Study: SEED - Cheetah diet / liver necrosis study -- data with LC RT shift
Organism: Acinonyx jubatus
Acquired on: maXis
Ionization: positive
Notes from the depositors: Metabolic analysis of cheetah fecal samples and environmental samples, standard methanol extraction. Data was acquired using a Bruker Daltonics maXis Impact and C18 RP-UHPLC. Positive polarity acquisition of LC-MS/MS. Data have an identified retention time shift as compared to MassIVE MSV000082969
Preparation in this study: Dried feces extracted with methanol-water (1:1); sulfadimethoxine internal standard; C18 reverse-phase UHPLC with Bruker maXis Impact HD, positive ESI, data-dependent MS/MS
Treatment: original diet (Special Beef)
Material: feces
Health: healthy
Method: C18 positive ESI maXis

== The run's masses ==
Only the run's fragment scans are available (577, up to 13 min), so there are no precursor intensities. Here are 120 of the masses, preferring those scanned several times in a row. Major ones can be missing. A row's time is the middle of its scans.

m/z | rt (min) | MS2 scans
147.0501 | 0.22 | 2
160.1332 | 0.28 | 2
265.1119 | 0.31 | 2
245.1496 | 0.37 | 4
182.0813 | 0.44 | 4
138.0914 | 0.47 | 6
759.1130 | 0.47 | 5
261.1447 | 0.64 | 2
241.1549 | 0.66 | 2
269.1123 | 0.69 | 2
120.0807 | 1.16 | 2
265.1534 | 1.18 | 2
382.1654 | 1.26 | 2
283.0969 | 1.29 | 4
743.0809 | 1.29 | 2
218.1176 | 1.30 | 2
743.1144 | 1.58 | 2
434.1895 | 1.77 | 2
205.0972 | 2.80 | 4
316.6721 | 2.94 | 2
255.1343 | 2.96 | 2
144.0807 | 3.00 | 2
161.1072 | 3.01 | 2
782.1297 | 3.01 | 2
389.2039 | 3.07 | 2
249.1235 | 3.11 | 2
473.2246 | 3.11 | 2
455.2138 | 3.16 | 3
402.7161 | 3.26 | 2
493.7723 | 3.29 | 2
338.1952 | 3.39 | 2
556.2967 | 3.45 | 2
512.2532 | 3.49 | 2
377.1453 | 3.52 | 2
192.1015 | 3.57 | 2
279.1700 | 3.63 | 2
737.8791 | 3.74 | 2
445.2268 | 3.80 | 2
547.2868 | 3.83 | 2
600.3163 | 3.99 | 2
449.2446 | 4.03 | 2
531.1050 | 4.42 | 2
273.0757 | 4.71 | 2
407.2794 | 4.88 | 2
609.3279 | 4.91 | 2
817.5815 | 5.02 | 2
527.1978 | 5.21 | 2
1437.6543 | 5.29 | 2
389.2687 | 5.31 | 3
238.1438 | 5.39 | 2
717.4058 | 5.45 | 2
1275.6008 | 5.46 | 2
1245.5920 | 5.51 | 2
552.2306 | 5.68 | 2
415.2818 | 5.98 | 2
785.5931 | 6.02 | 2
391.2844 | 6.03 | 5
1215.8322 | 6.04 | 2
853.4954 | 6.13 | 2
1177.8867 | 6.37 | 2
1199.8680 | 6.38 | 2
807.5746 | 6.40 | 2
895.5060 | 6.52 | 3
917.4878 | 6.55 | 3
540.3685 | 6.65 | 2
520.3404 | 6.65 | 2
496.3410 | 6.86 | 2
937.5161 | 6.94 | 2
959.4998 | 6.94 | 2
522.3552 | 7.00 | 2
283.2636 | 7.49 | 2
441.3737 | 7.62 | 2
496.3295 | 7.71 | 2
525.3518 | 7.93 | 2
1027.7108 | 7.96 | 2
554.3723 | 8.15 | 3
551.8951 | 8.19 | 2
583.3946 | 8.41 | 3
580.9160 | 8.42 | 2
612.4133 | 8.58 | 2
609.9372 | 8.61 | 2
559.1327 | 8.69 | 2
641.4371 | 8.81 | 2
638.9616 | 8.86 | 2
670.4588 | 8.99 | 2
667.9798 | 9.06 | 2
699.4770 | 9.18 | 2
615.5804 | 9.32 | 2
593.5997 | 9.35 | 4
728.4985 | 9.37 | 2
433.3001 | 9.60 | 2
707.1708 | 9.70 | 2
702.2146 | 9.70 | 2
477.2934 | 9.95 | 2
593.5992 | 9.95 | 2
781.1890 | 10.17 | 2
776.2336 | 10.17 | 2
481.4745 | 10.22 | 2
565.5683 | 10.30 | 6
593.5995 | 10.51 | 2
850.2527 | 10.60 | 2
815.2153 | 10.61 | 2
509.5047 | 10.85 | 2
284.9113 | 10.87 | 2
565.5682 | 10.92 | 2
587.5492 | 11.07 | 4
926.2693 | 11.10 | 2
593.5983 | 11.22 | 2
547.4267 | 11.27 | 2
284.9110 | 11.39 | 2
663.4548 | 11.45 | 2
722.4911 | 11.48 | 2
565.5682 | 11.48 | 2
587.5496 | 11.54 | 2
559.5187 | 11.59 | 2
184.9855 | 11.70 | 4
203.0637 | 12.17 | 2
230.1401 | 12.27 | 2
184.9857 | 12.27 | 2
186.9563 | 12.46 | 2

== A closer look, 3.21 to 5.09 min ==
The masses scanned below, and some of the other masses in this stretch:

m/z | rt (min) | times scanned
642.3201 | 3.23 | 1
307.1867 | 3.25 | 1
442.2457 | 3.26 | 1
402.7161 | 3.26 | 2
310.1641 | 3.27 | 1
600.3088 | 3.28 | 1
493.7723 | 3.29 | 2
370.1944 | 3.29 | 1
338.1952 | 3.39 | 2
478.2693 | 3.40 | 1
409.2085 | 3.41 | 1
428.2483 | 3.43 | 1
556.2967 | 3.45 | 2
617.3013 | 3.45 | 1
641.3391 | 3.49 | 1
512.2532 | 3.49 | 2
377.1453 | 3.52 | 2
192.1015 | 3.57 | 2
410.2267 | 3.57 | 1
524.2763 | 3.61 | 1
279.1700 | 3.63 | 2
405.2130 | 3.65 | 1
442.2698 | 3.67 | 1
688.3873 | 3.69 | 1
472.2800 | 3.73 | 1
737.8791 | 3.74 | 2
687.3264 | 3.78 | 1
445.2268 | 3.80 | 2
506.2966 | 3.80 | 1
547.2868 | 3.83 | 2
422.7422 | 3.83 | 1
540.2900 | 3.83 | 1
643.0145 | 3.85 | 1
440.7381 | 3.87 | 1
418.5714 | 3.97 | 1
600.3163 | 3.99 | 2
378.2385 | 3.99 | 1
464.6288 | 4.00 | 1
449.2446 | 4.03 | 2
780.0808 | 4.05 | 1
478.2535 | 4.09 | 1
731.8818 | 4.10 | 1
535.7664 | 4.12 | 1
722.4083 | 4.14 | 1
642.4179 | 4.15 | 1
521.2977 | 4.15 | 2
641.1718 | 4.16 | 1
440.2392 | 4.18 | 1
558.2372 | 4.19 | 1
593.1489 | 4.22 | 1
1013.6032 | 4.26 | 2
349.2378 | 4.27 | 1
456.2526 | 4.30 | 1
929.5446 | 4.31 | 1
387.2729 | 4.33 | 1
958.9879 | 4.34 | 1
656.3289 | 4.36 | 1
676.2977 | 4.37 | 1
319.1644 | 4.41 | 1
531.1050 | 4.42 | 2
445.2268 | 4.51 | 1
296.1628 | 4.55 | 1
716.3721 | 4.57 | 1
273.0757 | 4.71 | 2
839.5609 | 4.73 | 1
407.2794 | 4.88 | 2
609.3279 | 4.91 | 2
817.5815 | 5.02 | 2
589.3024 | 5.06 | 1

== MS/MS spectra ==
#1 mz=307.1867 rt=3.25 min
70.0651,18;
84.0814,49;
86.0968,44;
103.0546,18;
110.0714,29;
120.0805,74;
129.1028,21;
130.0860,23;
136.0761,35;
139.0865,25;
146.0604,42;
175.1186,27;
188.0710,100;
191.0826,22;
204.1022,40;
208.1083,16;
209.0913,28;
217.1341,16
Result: By mass alone: 130.0860 C6H12NO2+, 129.1028 C6H13N2O+, 110.0714 C5H8N3+, 103.0546 C8H7+, 86.0968 C5H12N+, 84.0814 C5H10N+, 70.0651 C4H8N+. Often a marker: 110.0714 (histidine immonium), 86.0968 (leucine or isoleucine immonium), 84.0814 (lysine or pipecolate immonium); isomers are possible.

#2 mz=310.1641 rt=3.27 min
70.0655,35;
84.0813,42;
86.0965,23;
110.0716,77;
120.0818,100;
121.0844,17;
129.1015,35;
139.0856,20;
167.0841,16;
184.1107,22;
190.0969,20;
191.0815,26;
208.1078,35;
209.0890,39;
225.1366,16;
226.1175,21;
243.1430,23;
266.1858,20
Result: By mass alone: 110.0716 C5H8N3+, 86.0965 C5H12N+, 84.0813 C5H10N+, 70.0655 C4H8N+. Often a marker: 110.0716 (histidine immonium), 86.0965 (leucine or isoleucine immonium), 84.0813 (lysine or pipecolate immonium); isomers are possible.

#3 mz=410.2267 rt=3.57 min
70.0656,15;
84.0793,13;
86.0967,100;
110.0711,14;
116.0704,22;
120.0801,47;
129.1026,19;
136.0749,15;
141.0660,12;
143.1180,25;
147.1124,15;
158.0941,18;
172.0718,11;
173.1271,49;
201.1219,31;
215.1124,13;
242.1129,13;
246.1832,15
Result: By mass alone: 172.0718 C6H10N3O3+, 147.1124 C6H15N2O2+, 143.1180 C7H15N2O+, 141.0660 C6H9N2O2+, 129.1026 C6H13N2O+, 116.0704 C5H10NO2+, 110.0711 C5H8N3+, 86.0967 C5H12N+, 70.0656 C4H8N+. Often a marker: 86.0967 (leucine or isoleucine immonium); isomers are possible.

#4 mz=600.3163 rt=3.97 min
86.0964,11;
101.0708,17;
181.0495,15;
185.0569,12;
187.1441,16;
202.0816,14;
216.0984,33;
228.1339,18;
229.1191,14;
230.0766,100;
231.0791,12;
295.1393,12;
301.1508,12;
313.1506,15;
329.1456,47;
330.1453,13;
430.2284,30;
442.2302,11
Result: By mass alone: 101.0708 C4H9N2O+, 86.0964 C5H12N+.

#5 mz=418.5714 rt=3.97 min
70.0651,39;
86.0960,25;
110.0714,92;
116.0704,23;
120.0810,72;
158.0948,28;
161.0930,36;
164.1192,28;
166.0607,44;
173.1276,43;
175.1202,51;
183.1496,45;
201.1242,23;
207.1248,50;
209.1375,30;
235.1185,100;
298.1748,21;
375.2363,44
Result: By mass alone: 120.0810 C8H10N+, 116.0704 C5H10NO2+, 110.0714 C5H8N3+, 86.0960 C5H12N+, 70.0651 C4H8N+. Often a marker: 120.0810 (phenylalanine immonium), 110.0714 (histidine immonium), 86.0960 (leucine or isoleucine immonium); isomers are possible.

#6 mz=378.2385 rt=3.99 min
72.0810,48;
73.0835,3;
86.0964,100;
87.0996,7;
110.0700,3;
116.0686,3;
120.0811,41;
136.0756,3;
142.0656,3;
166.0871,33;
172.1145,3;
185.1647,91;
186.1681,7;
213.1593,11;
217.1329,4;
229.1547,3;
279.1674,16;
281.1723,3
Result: Ion C20H32N3O4+, likely [M+H]+ of C20H31N3O4; structure open. Class: Polypeptides.
Peak assignments:
  72.0810 C4H10N+
  86.0964 C5H12N+
  120.0811 C8H10N+
  166.0871 C9H12NO2+
  185.1647 C10H21N2O+ (C10H11NO3 lost)
  213.1593 C11H21N2O2+ (C9H11NO2 lost)
Candidates for C20H31N3O4 [M+H]+, with the chance of each:
  Val-Leu-Phe, CC(C)CC(NC(=O)C(N)C(C)C)C(=O)NC(Cc1ccccc1)C(=O)O 19%
  Val-Ile-Phe, CCC(C)C(NC(=O)C(N)C(C)C)C(=O)NC(Cc1ccccc1)C(=O)O 8%
  not listed 73%

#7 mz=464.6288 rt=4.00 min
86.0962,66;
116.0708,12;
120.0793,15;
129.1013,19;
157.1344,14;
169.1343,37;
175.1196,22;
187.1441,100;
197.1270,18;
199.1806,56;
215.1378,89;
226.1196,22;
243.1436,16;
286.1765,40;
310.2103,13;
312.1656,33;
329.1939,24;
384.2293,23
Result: By mass alone: 116.0708 C5H10NO2+, 86.0962 C5H12N+. Often a marker: 86.0962 (leucine or isoleucine immonium); isomers are possible.

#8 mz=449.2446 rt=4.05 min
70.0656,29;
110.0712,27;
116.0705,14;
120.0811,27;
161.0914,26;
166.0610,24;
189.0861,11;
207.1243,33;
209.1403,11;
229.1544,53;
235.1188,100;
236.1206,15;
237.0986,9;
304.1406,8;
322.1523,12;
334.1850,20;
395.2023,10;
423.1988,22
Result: Probably not a sample metabolite as such: magnesium adduct ion, MgC17H37N4O8+.

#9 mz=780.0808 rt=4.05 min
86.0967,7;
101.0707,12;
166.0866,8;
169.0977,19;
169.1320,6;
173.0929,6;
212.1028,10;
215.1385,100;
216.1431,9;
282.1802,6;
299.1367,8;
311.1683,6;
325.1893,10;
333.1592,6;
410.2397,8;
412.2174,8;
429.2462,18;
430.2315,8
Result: By mass alone: 169.0977 C8H13N2O2+, 166.0866 C9H12NO2+, 101.0707 C4H9N2O+, 86.0967 C5H12N+.

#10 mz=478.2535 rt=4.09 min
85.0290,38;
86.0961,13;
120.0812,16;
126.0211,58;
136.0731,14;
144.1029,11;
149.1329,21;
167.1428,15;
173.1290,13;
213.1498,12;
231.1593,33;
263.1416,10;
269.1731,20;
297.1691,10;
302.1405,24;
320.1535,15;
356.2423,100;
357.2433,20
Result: By mass alone: 173.1290 C8H17N2O2+, 167.1428 C11H19O+, 149.1329 C11H17+, 120.0812 C8H10N+, 86.0961 C5H12N+, 85.0290 C4H5O2+. Often a marker: 120.0812 (phenylalanine immonium); isomers are possible.

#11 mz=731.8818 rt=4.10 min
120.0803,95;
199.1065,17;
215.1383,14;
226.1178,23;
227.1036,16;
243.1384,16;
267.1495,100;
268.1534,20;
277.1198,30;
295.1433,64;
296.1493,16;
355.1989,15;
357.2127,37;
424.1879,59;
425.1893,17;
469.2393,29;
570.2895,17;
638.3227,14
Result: By mass alone: 120.0803 C8H10N+. Often a marker: 120.0803 (phenylalanine immonium); isomers are possible.

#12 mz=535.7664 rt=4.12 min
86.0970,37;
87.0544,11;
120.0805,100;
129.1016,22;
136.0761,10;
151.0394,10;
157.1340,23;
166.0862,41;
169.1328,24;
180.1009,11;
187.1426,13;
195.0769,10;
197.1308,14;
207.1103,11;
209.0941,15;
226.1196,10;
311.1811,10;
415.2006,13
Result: By mass alone: 157.1340 C8H17N2O+, 136.0761 C8H10NO+, 120.0805 C8H10N+, 86.0970 C5H12N+. Often a marker: 120.0805 (phenylalanine immonium), 86.0970 (leucine or isoleucine immonium); isomers are possible.

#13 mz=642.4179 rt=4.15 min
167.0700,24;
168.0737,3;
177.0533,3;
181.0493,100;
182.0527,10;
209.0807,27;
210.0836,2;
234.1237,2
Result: Composition C30H56N7O8+; not identified further. Class: Carboxylic acids and derivatives. This scan alone may not settle the call.
Peak assignments:
  167.0700 C9H11O3+
  181.0493 C9H9O4+
  209.0807 C11H13O4+

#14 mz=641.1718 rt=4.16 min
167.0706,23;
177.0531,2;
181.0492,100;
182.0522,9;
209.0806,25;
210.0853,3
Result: Best ion formula, uncertain: C28H33O17+.
Peak assignments:
  167.0706 C9H11O3+
  181.0492 C9H9O4+
  209.0806 C11H13O4+

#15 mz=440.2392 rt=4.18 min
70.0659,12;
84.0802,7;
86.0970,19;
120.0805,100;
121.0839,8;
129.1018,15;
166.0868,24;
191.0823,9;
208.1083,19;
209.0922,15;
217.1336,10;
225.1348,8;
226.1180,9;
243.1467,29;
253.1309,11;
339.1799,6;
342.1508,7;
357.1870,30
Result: By mass alone: 166.0868 C9H12NO2+, 120.0805 C8H10N+, 86.0970 C5H12N+, 84.0802 C5H10N+. Often a marker: 120.0805 (phenylalanine immonium), 86.0970 (leucine or isoleucine immonium); isomers are possible. Formula candidates: C21H34N3O7+, score 0.21.

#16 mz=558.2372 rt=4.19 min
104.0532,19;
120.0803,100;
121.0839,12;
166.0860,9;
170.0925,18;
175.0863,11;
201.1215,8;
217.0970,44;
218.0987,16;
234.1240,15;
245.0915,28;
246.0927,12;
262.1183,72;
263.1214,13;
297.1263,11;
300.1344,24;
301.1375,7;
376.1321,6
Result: [M+H]+ of C27H35N5O6S; probably CSCCC(NC(=O)C(CC(N)=O)NC(=O)C(N)Cc1ccccc1)C(=O)NC(Cc1ccccc1)C(=O)O or a near isomer. Class: Polypeptides.
Peak assignments:
  104.0532 C4H10NS+
  120.0803 C8H10N+
  166.0860 C9H12NO2+
  170.0925 C7H12N3O2+
  175.0863 C10H11N2O+
  217.0970 C12H13N2O2+
  234.1240 C12H16N3O2+
  262.1183 C13H16N3O3+
  297.1263 C14H21N2O3S+

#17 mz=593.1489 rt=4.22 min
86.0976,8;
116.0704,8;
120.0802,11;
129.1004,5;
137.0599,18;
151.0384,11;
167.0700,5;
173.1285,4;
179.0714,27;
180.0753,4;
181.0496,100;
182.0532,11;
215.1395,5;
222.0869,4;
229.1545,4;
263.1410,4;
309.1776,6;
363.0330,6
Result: By mass alone: 137.0599 C8H9O2+, 120.0802 C8H10N+, 116.0704 C5H10NO2+.

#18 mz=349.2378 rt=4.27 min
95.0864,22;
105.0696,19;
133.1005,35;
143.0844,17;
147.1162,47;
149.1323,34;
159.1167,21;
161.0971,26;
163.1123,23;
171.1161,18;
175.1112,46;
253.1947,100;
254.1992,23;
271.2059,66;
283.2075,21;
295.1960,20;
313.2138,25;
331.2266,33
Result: Ion C21H33O4+, likely [M+H]+ of C21H32O4; structure open. Class: Steroids and steroid derivatives.
Peak assignments:
  95.0864 C7H11+
  105.0696 C8H9+
  133.1005 C10H13+
  147.1162 C11H15+
  149.1323 C11H17+
  159.1167 C12H15+ (C9H18O4 lost)
  163.1123 C11H15O+ (C10H18O3 lost)
  171.1161 C13H15+ (C8H18O4 lost)
  175.1112 C12H15O+ (C9H18O3 lost)
  253.1947 C19H25+
  271.2059 C19H27O+ (C2H6O3 lost)
  331.2266 C21H31O3+ (H2O lost)
Candidates for C21H32O4 [M+H]+, with the chance of each:
  CC(=O)C1(O)CCC2C3CCC4CC(O)CCC4(C)C3C(=O)CC21C 44%
  Alfadolone, CC12CC(=O)C3C(CCC4CC(O)CCC43C)C1CCC2C(=O)CO 30%
  CC(=O)C1(O)CCC2C3CC(=O)C4CC(O)CCC4(C)C3CCC21C 6%
  not listed 20%

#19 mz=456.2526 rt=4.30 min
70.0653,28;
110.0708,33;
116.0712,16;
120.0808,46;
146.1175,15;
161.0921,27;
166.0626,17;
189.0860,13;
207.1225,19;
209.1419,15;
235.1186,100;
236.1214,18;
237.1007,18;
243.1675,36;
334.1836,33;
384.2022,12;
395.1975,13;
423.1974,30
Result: By mass alone: 161.0921 C6H13N2O3+, 146.1175 C7H16NO2+, 120.0808 C8H10N+, 116.0712 C5H10NO2+, 110.0708 C5H8N3+, 70.0653 C4H8N+. Often a marker: 120.0808 (phenylalanine immonium), 110.0708 (histidine immonium), 70.0653 (proline immonium); isomers are possible.

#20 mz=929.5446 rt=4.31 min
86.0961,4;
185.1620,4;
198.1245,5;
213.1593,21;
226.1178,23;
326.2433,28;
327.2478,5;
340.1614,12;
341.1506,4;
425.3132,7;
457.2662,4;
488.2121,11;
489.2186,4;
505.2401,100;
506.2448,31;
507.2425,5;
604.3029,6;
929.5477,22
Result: Ion C45H73N10O11+, likely [M+H]+ of C45H72N10O11; structure open.
Peak assignments:
  198.1245 C9H16N3O2+
  213.1593 C11H21N2O2+
  226.1178 C10H16N3O3+
  326.2433 C17H32N3O3+
  929.5477 C45H73N10O11+ (precursor)

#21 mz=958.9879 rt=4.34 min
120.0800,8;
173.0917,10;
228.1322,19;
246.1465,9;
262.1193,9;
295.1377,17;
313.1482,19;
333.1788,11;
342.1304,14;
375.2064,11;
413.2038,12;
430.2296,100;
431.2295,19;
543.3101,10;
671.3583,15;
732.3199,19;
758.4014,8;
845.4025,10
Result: By mass alone: 173.0917 C7H13N2O3+.

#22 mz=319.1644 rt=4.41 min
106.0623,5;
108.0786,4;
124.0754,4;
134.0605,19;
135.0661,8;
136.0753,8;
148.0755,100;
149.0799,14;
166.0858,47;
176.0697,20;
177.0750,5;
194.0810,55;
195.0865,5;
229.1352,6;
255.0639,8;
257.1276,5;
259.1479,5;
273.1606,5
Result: Ion C17H23N2O4+, likely [M+H]+ of C17H22N2O4; structure open.
Peak assignments:
  124.0754 C7H10NO+ (C10H13NO3 lost)
  134.0605 C8H8NO+ (C9H15NO3 lost)
  136.0753 C8H10NO+ (C9H13NO3 lost)
  148.0755 C9H10NO+ (C8H13NO3 lost)
  166.0858 C9H12NO2+ (C8H11NO2 lost)
  176.0697 C10H10NO2+ (C7H13NO2 lost)
  194.0810 C10H12NO3+ (C7H11NO lost)
  257.1276 C15H17N2O2+ (C2H6O2 lost)
  273.1606 C16H21N2O2+ (CH2O2 lost)

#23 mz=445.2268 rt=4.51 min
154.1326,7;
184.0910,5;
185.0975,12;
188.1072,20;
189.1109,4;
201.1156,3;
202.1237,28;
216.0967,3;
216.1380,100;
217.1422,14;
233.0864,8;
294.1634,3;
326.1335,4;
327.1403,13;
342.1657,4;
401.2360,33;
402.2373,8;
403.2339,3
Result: Precursor loses CO2 to 401.2360. Formula candidates: C23H33N4O3S+, score 0.09.

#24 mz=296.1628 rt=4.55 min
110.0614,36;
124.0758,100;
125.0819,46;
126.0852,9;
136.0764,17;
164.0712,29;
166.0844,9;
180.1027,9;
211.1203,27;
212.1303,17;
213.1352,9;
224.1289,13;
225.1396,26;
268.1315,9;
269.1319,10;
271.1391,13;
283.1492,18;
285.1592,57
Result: By mass alone: 124.0758 C7H10NO+.

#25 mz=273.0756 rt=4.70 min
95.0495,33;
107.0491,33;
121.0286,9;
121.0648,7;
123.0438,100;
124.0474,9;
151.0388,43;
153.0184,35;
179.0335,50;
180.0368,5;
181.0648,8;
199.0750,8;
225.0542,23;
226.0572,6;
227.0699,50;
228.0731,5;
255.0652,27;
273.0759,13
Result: [M+H]+ of C15H12O5; best candidate, uncertain: BIDD:ER0071, O=C1c2c(O)cc(O)cc2OCC1c1ccc(O)cc1. Class: Isoflavonoids.
Peak assignments:
  95.0495 C6H7O+ (C9H6O4 lost)
  107.0491 C7H7O+ (C8H6O4 lost)
  121.0286 C7H5O2+ (C8H8O3 lost)
  121.0648 C8H9O+ (C7H4O4 lost)
  123.0438 C7H7O2+ (C8H6O3 lost)
  151.0388 C8H7O3+ (C7H6O2 lost)
  153.0184 C7H5O4+ (C8H8O lost)
  179.0335 C9H7O4+ (C6H6O lost)
  181.0648 C13H9O+ (C2H4O4 lost)
  199.0750 C13H11O2+ (C2H2O3 lost)
  225.0542 C14H9O3+ (CH4O2 lost)
  227.0699 C14H11O3+ (CH2O2 lost)
  255.0652 C15H11O4+ (H2O lost)
  273.0759 C15H13O5+ (precursor)
Candidates for C15H12O5 [M+H]+, with the chance of each:
  BIDD:ER0071, O=C1c2c(O)cc(O)cc2OCC1c1ccc(O)cc1 51%
  6-Hydroxydihydrodaidzein, O=C1c2cc(O)c(O)cc2OCC1c1ccc(O)cc1 18%
  8-Hydroxydihydrodaidzein, O=C1c2ccc(O)c(O)c2OCC1c1ccc(O)cc1 5%
  7,8-dihydroxy-3-(4-hydroxyphenyl)-3,4-dihydrochromen-2-one, O=C1Oc2c(ccc(O)c2O)CC1c1ccc(O)cc1 4%
  not listed 22%

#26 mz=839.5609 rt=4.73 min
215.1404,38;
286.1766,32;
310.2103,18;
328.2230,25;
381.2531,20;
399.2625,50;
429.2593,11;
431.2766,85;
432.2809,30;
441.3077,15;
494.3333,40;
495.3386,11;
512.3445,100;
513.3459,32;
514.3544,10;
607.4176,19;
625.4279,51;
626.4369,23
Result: Best ion formula, uncertain: C48H80NaO10+. This scan alone may not settle the call.
Peak assignments:
  215.1404 C13H20NaO+
  429.2593 C33H33+
  431.2766 C24H40NaO5+
  607.4176 C33H60NaO8+
  625.4279 C33H62NaO9+

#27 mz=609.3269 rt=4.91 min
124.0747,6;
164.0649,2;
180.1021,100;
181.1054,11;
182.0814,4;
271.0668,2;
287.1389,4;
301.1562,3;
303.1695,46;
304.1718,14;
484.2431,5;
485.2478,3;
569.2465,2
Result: Ion C33H45N4O7+, likely [M+H]+ of C33H44N4O7; structure open. Class: Tetrapyrroles and derivatives.
Peak assignments:
  180.1021 C10H14NO2+
  182.0814 C9H12NO3+
  303.1695 C17H23N2O3+
  484.2431 C26H34N3O6+ (C7H11NO lost)

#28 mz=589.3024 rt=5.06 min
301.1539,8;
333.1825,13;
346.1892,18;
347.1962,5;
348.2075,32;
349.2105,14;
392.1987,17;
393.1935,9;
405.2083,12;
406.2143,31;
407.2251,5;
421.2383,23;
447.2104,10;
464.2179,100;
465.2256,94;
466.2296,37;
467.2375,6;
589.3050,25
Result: Ion C33H41N4O6+, likely [M+H]+ of C33H40N4O6; structure open. Class: Tetrapyrroles and derivatives.
Peak assignments:
  301.1539 C17H21N2O3+
  333.1825 C21H23N3O+•
  346.1892 C19H26N2O4+•
  347.1962 C19H27N2O4+
  348.2075 C22H26N3O+
  405.2083 C29H27NO+•
  464.2179 C26H30N3O5+ (C7H11NO lost)
  589.3050 C33H41N4O6+ (precursor)
Candidates for C33H40N4O6 [M+H]+, with the chance of each:
  CC=C1C(=CC2=NC(=Cc3[nH]c(CC4NC(=O)C(CC)=C4C)c(C)c3CCC(=O)O)C(CCC(=O)O)=C2C)NC(=O)C1C (in silico) 13%
  not listed 87%

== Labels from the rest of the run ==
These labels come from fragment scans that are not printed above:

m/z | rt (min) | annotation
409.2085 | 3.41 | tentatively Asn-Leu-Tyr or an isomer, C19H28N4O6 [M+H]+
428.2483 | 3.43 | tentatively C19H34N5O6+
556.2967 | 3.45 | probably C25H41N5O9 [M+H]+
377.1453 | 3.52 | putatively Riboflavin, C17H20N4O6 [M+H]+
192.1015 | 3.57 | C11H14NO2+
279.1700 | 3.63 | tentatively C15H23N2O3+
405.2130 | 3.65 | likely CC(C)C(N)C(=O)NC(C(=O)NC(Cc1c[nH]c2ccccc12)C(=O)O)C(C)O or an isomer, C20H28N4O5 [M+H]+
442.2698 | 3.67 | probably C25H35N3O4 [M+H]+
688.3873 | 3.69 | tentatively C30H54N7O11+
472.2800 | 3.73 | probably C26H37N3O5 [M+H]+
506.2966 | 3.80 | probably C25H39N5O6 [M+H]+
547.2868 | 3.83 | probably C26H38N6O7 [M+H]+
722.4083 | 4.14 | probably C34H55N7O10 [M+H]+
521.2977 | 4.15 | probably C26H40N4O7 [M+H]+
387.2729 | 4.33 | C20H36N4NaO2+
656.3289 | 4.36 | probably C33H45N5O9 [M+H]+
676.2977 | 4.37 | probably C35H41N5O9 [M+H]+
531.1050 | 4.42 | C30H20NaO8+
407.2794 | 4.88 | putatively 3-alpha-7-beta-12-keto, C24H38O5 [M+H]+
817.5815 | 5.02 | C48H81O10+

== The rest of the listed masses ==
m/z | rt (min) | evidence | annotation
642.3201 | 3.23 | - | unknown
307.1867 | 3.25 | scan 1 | unknown
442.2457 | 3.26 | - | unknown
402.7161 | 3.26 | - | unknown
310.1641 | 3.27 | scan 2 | unknown
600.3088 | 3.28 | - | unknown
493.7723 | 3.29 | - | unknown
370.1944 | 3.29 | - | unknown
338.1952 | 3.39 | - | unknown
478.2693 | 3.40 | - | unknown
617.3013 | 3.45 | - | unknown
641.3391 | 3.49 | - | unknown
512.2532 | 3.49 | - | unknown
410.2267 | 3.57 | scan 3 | unknown
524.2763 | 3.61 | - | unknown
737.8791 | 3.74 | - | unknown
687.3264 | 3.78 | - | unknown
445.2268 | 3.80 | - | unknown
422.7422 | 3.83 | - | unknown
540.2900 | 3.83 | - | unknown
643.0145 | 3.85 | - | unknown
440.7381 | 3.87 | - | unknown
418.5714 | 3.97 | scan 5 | unknown
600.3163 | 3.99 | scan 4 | unknown
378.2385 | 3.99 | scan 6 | probably C20H31N3O4 [M+H]+
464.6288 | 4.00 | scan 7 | unknown
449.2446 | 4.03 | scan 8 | probably a magnesium adduct ion
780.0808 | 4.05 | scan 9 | unknown
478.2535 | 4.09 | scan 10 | unknown
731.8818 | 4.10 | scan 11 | unknown
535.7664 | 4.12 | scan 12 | unknown
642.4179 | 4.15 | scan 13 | probably C30H56N7O8+
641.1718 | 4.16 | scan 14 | tentatively C28H33O17+
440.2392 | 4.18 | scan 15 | unknown
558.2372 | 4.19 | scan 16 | likely CSCCC(NC(=O)C(CC(N)=O)NC(=O)C(N)Cc1ccccc1)C(=O)NC(Cc1ccccc1)C(=O)O or an isomer, C27H35N5O6S [M+H]+
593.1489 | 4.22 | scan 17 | unknown
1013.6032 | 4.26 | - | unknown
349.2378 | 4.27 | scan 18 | probably C21H32O4 [M+H]+
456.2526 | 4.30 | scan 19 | unknown
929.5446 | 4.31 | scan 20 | probably C45H72N10O11 [M+H]+
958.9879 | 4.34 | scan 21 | unknown
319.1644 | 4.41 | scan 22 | probably C17H22N2O4 [M+H]+
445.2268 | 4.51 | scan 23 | unknown
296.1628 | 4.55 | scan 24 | unknown
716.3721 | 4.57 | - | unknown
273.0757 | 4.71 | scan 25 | tentatively BIDD:ER0071, C15H12O5 [M+H]+
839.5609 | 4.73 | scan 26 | tentatively C48H80NaO10+
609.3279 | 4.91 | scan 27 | probably C33H44N4O7 [M+H]+
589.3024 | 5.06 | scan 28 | probably C33H40N4O6 [M+H]+